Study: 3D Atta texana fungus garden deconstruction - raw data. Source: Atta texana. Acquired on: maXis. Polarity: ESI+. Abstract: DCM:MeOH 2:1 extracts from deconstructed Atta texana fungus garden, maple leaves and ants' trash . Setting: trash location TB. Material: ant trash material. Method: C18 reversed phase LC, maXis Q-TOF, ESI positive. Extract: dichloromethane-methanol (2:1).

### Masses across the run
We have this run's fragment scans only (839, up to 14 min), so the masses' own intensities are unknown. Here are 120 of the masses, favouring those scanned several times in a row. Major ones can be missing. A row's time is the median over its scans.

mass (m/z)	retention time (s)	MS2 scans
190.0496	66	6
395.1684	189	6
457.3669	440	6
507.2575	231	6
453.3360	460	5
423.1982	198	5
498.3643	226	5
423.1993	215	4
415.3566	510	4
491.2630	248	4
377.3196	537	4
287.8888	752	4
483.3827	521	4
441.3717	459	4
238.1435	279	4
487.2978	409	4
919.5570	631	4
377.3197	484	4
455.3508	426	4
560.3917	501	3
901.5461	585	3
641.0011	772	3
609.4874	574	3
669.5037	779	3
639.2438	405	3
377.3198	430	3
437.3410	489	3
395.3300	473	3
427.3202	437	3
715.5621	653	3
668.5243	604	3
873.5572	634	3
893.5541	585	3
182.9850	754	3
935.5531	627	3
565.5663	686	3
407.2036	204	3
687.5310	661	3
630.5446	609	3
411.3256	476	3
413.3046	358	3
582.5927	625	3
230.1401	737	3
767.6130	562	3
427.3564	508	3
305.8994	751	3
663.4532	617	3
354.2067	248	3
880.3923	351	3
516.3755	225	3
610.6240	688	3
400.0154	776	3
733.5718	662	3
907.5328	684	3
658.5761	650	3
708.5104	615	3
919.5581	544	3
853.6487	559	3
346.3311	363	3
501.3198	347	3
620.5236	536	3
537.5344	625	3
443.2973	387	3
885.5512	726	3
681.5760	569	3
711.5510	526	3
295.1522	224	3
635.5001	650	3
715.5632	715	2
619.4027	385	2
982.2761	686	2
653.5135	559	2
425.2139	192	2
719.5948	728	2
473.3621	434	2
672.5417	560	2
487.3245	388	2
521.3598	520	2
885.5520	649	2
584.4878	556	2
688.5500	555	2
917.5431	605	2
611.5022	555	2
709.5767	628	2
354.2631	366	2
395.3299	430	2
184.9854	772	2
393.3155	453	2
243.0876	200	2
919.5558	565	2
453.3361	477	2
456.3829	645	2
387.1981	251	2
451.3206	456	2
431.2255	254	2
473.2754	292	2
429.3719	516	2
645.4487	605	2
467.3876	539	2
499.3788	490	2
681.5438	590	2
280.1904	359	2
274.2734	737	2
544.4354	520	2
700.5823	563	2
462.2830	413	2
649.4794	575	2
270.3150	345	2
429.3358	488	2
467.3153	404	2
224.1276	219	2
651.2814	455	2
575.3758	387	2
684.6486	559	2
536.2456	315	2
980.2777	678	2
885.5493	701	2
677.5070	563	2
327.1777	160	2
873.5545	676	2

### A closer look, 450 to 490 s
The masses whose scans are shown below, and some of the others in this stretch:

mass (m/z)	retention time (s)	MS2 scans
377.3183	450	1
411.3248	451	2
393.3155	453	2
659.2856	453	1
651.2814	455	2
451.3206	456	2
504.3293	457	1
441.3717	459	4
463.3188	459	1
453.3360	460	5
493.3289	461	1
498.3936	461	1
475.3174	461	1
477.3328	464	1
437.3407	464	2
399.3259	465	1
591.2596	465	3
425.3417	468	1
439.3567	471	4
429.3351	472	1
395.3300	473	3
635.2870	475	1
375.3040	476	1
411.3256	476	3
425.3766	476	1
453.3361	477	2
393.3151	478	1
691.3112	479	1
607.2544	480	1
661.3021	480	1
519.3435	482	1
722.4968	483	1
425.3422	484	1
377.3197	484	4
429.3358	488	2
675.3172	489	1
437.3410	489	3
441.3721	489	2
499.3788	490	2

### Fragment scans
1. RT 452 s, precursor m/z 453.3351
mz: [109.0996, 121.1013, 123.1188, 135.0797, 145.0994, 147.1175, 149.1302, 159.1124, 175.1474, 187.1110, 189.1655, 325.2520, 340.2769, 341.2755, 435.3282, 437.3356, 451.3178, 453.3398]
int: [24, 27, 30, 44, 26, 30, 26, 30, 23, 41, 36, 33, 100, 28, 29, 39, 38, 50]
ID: By mass alone: 147.1175 C11H15+, 121.1013 C9H13+.

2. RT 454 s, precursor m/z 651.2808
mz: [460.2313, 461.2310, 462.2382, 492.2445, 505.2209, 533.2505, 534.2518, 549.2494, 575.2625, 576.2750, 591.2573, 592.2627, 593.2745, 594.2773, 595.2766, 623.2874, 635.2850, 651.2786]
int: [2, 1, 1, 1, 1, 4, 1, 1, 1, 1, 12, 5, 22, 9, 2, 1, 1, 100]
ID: Ion formula probably C37H39N4O7+. A better scan would help confirm this. Estimated probability 0.76.
Peak formulas, by exact mass: 492.2445 C35H30N3+ | 591.2573 C35H35N4O5+ | 593.2745 C35H37N4O5+ | 651.2786 C37H39N4O7+ precursor

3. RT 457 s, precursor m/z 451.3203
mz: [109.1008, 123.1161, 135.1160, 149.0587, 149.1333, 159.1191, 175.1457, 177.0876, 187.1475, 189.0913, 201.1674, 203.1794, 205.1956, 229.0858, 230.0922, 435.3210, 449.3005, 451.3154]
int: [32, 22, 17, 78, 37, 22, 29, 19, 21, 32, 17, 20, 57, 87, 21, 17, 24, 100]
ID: By mass alone: 135.1160 C10H15+, 123.1161 C9H15+, 109.1008 C8H13+.

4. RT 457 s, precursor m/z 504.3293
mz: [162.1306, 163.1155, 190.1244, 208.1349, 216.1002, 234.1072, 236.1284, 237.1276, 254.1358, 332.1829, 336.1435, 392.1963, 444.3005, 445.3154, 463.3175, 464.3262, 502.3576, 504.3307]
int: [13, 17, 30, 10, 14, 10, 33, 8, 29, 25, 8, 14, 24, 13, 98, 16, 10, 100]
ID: Ion formula C27H47NNaO6+; adduct and structure open. A better scan would help confirm this.

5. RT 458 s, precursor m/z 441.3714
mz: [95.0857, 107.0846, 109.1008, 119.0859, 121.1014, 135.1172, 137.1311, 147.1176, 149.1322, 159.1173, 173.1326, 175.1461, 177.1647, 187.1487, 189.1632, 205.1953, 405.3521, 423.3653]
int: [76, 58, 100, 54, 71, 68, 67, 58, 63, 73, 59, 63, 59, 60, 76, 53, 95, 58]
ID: Ion formula C30H49O2+; adduct and structure open. Estimated probability 1.00. Likely class: Prenol lipids.
Peak formulas, by exact mass: 95.0857 C7H11+ | 107.0846 C8H11+ | 109.1008 C8H13+ | 119.0859 C9H11+ | 121.1014 C9H13+ | 135.1172 C10H15+ | 147.1176 C11H15+ | 149.1322 C11H17+ | 159.1173 C12H15+ | 173.1326 C13H17+ | 187.1487 C14H19+ | 189.1632 C14H21+ | 205.1953 C15H25+ | 405.3521 C30H45+

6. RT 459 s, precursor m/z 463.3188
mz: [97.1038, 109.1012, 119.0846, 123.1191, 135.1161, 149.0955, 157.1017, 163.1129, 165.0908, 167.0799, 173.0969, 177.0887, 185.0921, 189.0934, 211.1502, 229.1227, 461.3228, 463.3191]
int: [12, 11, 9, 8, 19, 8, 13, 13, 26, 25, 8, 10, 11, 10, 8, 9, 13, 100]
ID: By mass alone: 157.1017 C12H13+, 135.1161 C10H15+, 119.0846 C9H11+, 109.1012 C8H13+.

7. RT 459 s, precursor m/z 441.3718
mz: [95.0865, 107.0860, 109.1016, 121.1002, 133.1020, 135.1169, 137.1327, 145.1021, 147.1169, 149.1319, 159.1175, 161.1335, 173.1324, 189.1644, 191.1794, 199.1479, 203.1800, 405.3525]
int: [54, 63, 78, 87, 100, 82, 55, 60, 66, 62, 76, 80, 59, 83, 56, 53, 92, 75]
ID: Ion formula C30H49O2+; adduct and structure open. Estimated probability 1.00. Likely class: Prenol lipids.
Peak formulas, by exact mass: 107.0860 C8H11+ | 109.1016 C8H13+ | 121.1002 C9H13+ | 133.1020 C10H13+ | 135.1169 C10H15+ | 137.1327 C10H17+ | 147.1169 C11H15+ | 149.1319 C11H17+ | 159.1175 C12H15+ | 173.1324 C13H17+ | 189.1644 C14H21+ | 191.1794 C14H23+ | 199.1479 C15H19+ | 203.1800 C15H23+ | 405.3525 C30H45+

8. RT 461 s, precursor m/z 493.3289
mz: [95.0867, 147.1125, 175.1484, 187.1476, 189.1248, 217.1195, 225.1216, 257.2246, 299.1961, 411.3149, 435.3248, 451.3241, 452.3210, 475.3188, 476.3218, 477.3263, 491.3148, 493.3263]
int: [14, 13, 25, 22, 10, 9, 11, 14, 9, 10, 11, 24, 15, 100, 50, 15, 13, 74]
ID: Ion formula probably C30H46NaO4+. Estimated probability 0.82.
Peak formulas, by exact mass: 175.1484 C13H19+ | 187.1476 C14H19+ | 189.1248 C11H18NaO+ | 217.1195 C12H18NaO2+ | 475.3188 C30H44NaO3+ | 493.3263 C30H46NaO4+ precursor

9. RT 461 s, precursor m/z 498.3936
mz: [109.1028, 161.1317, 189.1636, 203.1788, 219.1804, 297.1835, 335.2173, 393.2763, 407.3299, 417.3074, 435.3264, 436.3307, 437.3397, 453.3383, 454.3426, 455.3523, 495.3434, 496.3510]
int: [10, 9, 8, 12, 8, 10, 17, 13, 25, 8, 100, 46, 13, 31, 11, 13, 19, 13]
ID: Ion formula probably C32H52NO3+. A better scan would help confirm this. Estimated probability 0.88.
Peak formulas, by exact mass: 161.1317 C12H17+ | 189.1636 C14H21+ | 203.1788 C15H23+ | 297.1835 C20H25O2+ | 407.3299 C29H43O+ | 435.3264 C30H43O2+ | 437.3397 C30H45O2+ | 453.3383 C30H45O3+ | 455.3523 C30H47O3+

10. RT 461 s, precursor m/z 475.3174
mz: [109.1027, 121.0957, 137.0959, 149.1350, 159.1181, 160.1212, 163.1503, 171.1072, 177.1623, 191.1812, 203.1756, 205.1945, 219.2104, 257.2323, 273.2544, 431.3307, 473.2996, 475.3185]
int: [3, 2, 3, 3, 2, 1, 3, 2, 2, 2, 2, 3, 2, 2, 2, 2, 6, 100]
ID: Ion formula C30H44NaO3+; adduct and structure open. Another ion of the same compound would help confirm this.

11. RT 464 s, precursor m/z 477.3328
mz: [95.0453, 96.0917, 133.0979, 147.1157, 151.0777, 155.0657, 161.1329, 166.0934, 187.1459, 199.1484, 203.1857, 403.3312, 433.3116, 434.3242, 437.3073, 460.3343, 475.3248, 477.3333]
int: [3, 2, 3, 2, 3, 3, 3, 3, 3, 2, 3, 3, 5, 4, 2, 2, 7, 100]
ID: Ion formula probably C30H46NaO3+.

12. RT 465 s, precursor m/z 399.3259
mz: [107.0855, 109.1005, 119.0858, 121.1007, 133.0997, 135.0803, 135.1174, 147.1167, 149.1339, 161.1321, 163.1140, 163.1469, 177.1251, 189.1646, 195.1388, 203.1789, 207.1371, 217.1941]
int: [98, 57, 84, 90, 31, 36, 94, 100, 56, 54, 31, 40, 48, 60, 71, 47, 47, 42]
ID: Ion formula probably C27H43O2+. Estimated probability 0.82.
Peak formulas, by exact mass: 107.0855 C8H11+ | 109.1005 C8H13+ | 119.0858 C9H11+ | 121.1007 C9H13+ | 135.0803 C9H11O+ | 135.1174 C10H15+ | 147.1167 C11H15+ | 161.1321 C12H17+ | 189.1646 C14H21+ | 195.1388 C12H19O2+ | 203.1789 C15H23+ | 207.1371 C13H19O2+ | 217.1941 C16H25+

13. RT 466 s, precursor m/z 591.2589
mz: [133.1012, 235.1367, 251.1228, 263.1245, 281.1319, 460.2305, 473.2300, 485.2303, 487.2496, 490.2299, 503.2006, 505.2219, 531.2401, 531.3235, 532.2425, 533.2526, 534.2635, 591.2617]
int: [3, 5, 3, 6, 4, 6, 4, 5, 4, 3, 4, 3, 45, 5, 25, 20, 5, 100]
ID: Ion formula probably C35H35N4O5+. A better scan would help confirm this. Estimated probability 0.78.
Peak formulas, by exact mass: 133.1012 C10H13+ | 281.1319 C22H17+ | 505.2219 C31H29N4O3+ | 531.2401 C33H31N4O3+ | 533.2526 C33H33N4O3+ | 534.2635 C33H34N4O3+• | 591.2617 C35H35N4O5+ precursor

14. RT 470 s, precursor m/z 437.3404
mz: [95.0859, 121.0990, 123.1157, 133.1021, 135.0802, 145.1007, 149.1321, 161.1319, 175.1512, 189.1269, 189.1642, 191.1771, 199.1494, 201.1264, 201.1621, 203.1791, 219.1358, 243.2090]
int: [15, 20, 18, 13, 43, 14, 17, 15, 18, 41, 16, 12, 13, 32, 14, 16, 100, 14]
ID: Ion formula probably C30H45O2+. Estimated probability 0.79.
Peak formulas, by exact mass: 95.0859 C7H11+ | 123.1157 C9H15+ | 135.0802 C9H11O+ | 145.1007 C11H13+ | 149.1321 C11H17+ | 161.1319 C12H17+ | 189.1269 C13H17O+ | 189.1642 C14H21+ | 201.1264 C14H17O+ | 203.1791 C15H23+

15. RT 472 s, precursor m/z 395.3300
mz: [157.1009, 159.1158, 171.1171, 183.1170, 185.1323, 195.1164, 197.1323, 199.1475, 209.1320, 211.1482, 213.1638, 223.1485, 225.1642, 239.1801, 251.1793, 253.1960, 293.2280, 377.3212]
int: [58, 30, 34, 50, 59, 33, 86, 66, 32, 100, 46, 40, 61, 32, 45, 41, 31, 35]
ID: Ion formula C28H43O+; adduct and structure open. Estimated probability 1.00. Likely class: Steroids and steroid derivatives.
Peak formulas, by exact mass: 157.1009 C12H13+ | 159.1158 C12H15+ | 171.1171 C13H15+ | 183.1170 C14H15+ | 185.1323 C14H17+ | 195.1164 C15H15+ | 197.1323 C15H17+ | 199.1475 C15H19+ | 209.1320 C16H17+ | 211.1482 C16H19+ | 213.1638 C16H21+ | 223.1485 C17H19+ | 225.1642 C17H21+ | 239.1801 C18H23+ | 251.1793 C19H23+ | 253.1960 C19H25+ | 377.3212 C28H41+

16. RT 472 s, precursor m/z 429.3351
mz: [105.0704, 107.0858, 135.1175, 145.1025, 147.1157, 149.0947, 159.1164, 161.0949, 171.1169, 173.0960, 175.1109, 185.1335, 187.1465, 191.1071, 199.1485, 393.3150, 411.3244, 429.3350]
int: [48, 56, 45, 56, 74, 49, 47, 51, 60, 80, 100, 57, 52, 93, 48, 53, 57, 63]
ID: Likely formula C28H44O3 ([M+H]+, ion C28H45O3+). Estimated probability 0.74. Likely class: Steroids and steroid derivatives.
Peak formulas, by exact mass: 105.0704 C8H9+ | 107.0858 C8H11+ | 135.1175 C10H15+ | 159.1164 C12H15+ | 171.1169 C13H15+ | 173.0960 C12H13O+ | 175.1109 C12H15O+ | 191.1071 C12H15O2+ | 199.1485 C15H19+ | 393.3150 C28H41O+ | 411.3244 C28H43O2+ | 429.3350 C28H45O3+ precursor
Chance of each structure for C28H44O3 [M+H]+: Ergosterol peroxide, CC(C)C(C)C=CC(C)C1CCC2C1(C)CCC1C23C=CC2(CC(O)CCC12C)OO3, p=0.29 | CC(C)CC=CC(C)C1CCC2C1(C)CCC1C23C=CC2(CC(C)(O)CCC12C)OO3, p=0.09 | CC(C)C(C)C=CC(C)C1CCC2(C)C1CCC1C3(C)CCC(O)CC34C=CC12OO4, p=0.04 | none of these, p=0.58

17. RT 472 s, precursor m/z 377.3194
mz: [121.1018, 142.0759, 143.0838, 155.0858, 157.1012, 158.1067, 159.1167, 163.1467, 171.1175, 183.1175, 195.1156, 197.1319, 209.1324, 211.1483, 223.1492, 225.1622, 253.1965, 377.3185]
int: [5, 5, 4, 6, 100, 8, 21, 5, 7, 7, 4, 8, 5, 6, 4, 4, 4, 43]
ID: Ion formula probably C28H41+. Estimated probability 0.75.
Peak formulas, by exact mass: 121.1018 C9H13+ | 155.0858 C12H11+ | 157.1012 C12H13+ | 159.1167 C12H15+ | 171.1175 C13H15+ | 183.1175 C14H15+ | 197.1319 C15H17+ | 209.1324 C16H17+ | 211.1483 C16H19+ | 377.3185 C28H41+ precursor

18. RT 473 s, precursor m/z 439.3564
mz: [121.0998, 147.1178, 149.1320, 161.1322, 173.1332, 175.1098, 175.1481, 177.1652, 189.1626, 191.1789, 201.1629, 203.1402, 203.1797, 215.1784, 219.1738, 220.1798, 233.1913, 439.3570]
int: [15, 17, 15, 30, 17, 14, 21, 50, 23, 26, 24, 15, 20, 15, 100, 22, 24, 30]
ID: Likely formula C30H46O2 ([M+H]+, ion C30H47O2+). Estimated probability 0.72. Likely class: Prenol lipids.
Peak formulas, by exact mass: 149.1320 C11H17+ | 161.1322 C12H17+ | 173.1332 C13H17+ | 175.1481 C13H19+ | 191.1789 C14H23+ | 201.1629 C15H21+ | 203.1797 C15H23+ | 215.1784 C16H23+ | 219.1738 C15H23O+ | 439.3570 C30H47O2+ precursor

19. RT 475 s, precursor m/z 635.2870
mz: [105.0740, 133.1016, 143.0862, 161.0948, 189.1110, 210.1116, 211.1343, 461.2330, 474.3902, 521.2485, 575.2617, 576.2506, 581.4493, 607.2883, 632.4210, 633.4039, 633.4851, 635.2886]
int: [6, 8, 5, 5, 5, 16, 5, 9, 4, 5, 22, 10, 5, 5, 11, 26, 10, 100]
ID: Ion formula probably C37H39N4O6+. A better scan would help confirm this. Estimated probability 0.69.
Peak formulas, by exact mass: 133.1016 C10H13+ | 143.0862 C11H11+ | 161.0948 C9H11N3+• | 210.1116 C11H16NO3+ | 211.1343 C15H17N+• | 521.2485 C36H31N3O+• | 576.2506 C35H34N3O5+ | 607.2883 C36H39N4O5+ | 635.2886 C37H39N4O6+ precursor

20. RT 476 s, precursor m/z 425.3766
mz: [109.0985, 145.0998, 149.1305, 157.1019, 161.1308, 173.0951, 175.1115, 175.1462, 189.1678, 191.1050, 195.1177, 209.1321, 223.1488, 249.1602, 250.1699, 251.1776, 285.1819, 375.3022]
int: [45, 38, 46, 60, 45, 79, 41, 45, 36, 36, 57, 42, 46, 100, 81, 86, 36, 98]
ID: Ion formula C30H49O+; adduct and structure open. A better scan would help confirm this. Some main peaks are unassigned, so the spectrum may be mixed.

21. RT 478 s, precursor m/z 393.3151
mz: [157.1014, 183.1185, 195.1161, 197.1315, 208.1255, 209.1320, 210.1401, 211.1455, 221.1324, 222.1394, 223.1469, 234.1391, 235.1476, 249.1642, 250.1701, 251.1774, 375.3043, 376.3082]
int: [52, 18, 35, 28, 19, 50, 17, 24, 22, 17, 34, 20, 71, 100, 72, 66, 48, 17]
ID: Ion formula probably C28H41O+. Estimated probability 0.86.
Peak formulas, by exact mass: 157.1014 C12H13+ | 195.1161 C15H15+ | 197.1315 C15H17+ | 208.1255 C16H16+• | 209.1320 C16H17+ | 210.1401 C16H18+• | 221.1324 C17H17+ | 222.1394 C17H18+• | 223.1469 C17H19+ | 234.1391 C18H18+• | 235.1476 C18H19+ | 249.1642 C19H21+ | 250.1701 C19H22+• | 375.3043 C28H39+

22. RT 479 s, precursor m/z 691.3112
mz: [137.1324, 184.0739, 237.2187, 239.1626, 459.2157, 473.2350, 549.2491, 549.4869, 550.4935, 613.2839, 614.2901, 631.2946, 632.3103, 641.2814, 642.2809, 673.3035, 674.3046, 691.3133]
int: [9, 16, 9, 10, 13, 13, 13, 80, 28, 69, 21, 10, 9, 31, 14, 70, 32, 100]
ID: Ion formula probably C40H43N4O7+. A better scan would help confirm this.

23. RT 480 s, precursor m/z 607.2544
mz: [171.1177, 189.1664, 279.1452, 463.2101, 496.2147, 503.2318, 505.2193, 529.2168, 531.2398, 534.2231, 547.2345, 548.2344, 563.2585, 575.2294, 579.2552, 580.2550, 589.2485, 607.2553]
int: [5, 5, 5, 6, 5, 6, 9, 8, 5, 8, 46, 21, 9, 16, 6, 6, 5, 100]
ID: Ion formula probably C35H35N4O6+. Estimated probability 0.83.
Peak formulas, by exact mass: 171.1177 C13H15+ | 279.1452 C13H19N4O3+ | 496.2147 C34H28N2O2+• | 503.2318 C33H31N2O3+ | 505.2193 C28H31N3O6+• | 531.2398 C33H31N4O3+ | 534.2231 C32H30N4O4+• | 547.2345 C33H31N4O4+ | 575.2294 C34H31N4O5+ | 607.2553 C35H35N4O6+ precursor

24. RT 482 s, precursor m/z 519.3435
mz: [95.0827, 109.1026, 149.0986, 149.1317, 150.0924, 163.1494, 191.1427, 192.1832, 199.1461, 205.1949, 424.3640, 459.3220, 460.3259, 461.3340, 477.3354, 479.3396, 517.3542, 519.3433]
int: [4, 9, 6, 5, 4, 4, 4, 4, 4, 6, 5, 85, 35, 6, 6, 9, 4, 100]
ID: Ion formula C32H48NaO4+; adduct and structure open. Another ion of the same compound would help confirm this. Estimated probability 0.97.
Peak formulas, by exact mass: 149.1317 C11H17+ | 191.1427 C13H19O+ | 205.1949 C15H25+ | 459.3220 C30H44NaO2+ | 519.3433 C32H48NaO4+ precursor

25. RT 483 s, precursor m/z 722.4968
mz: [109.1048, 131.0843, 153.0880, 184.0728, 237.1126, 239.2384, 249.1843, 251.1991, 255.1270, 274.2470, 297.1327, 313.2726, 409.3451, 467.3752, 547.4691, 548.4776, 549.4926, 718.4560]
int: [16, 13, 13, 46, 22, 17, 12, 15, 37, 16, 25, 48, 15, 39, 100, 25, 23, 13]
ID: Tentatively the lipid PS 31:0 (C37H72NO10P, [M+H]+). Estimated probability 0.65.
Peak formulas, by exact mass: 184.0728 C5H15NO4P+ | 237.1126 C13H17O4+ | 249.1843 C16H25O2+ | 251.1991 C16H27O2+ | 297.1327 C15H21O6+ | 313.2726 C19H37O3+ | 409.3451 C22H50O4P+ | 467.3752 C28H51O5+ | 547.4691 C35H63O4+ | 548.4776 C31H67NO4P+

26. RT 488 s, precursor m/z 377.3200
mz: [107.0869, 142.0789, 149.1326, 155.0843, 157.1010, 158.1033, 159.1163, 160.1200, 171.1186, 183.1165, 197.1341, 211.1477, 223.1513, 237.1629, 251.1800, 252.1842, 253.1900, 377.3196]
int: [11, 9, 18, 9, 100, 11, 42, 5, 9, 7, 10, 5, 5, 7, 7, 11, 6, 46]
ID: Ion formula C28H41+; adduct and structure open. A better scan would help confirm this. Estimated probability 0.90.
Peak formulas, by exact mass: 149.1326 C11H17+ | 157.1010 C12H13+ | 159.1163 C12H15+ | 183.1165 C14H15+ | 211.1477 C16H19+ | 237.1629 C18H21+ | 251.1800 C19H23+ | 377.3196 C28H41+ precursor

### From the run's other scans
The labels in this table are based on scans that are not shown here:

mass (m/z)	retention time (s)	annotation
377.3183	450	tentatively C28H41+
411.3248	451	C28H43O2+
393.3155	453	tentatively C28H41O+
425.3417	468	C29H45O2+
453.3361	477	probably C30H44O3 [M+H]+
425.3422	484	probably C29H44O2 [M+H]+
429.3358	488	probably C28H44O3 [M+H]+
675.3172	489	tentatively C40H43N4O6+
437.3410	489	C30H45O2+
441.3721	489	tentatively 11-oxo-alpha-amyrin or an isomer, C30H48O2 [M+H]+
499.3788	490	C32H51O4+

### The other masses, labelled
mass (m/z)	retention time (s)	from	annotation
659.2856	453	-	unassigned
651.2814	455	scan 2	tentatively C37H39N4O7+
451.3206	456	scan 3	unassigned
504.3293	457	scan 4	probably C27H47NNaO6+
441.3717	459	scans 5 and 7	C30H49O2+
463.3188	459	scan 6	unassigned
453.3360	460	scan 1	unassigned
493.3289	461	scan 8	tentatively C30H46NaO4+
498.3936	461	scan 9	tentatively C32H52NO3+
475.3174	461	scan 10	probably C30H44NaO3+
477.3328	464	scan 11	tentatively C30H46NaO3+
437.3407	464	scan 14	tentatively C30H45O2+
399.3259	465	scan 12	tentatively C27H43O2+
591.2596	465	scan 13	tentatively C35H35N4O5+
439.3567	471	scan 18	probably C30H46O2 [M+H]+
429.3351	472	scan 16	probably C28H44O3 [M+H]+
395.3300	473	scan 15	C28H43O+
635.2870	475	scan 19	tentatively C37H39N4O6+
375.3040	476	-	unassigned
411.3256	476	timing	probably [M+H-H2O]+ of the molecule that gives 429.3351 (C28H44O3)
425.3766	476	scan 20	probably C30H49O+ (the spectrum may be mixed)
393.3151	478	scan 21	tentatively C28H41O+
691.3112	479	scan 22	tentatively C40H43N4O7+
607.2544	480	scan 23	tentatively C35H35N4O6+
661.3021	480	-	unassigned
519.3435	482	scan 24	probably C32H48NaO4+
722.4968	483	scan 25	tentatively PS 31:0, C37H72NO10P [M+H]+
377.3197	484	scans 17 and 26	tentatively C28H41+

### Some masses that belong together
- At 472 s, 2 masses probably come from one molecule, C28H44O3: 429.3351 [M+H]+ and 411.3256 [M+H-H2O]+.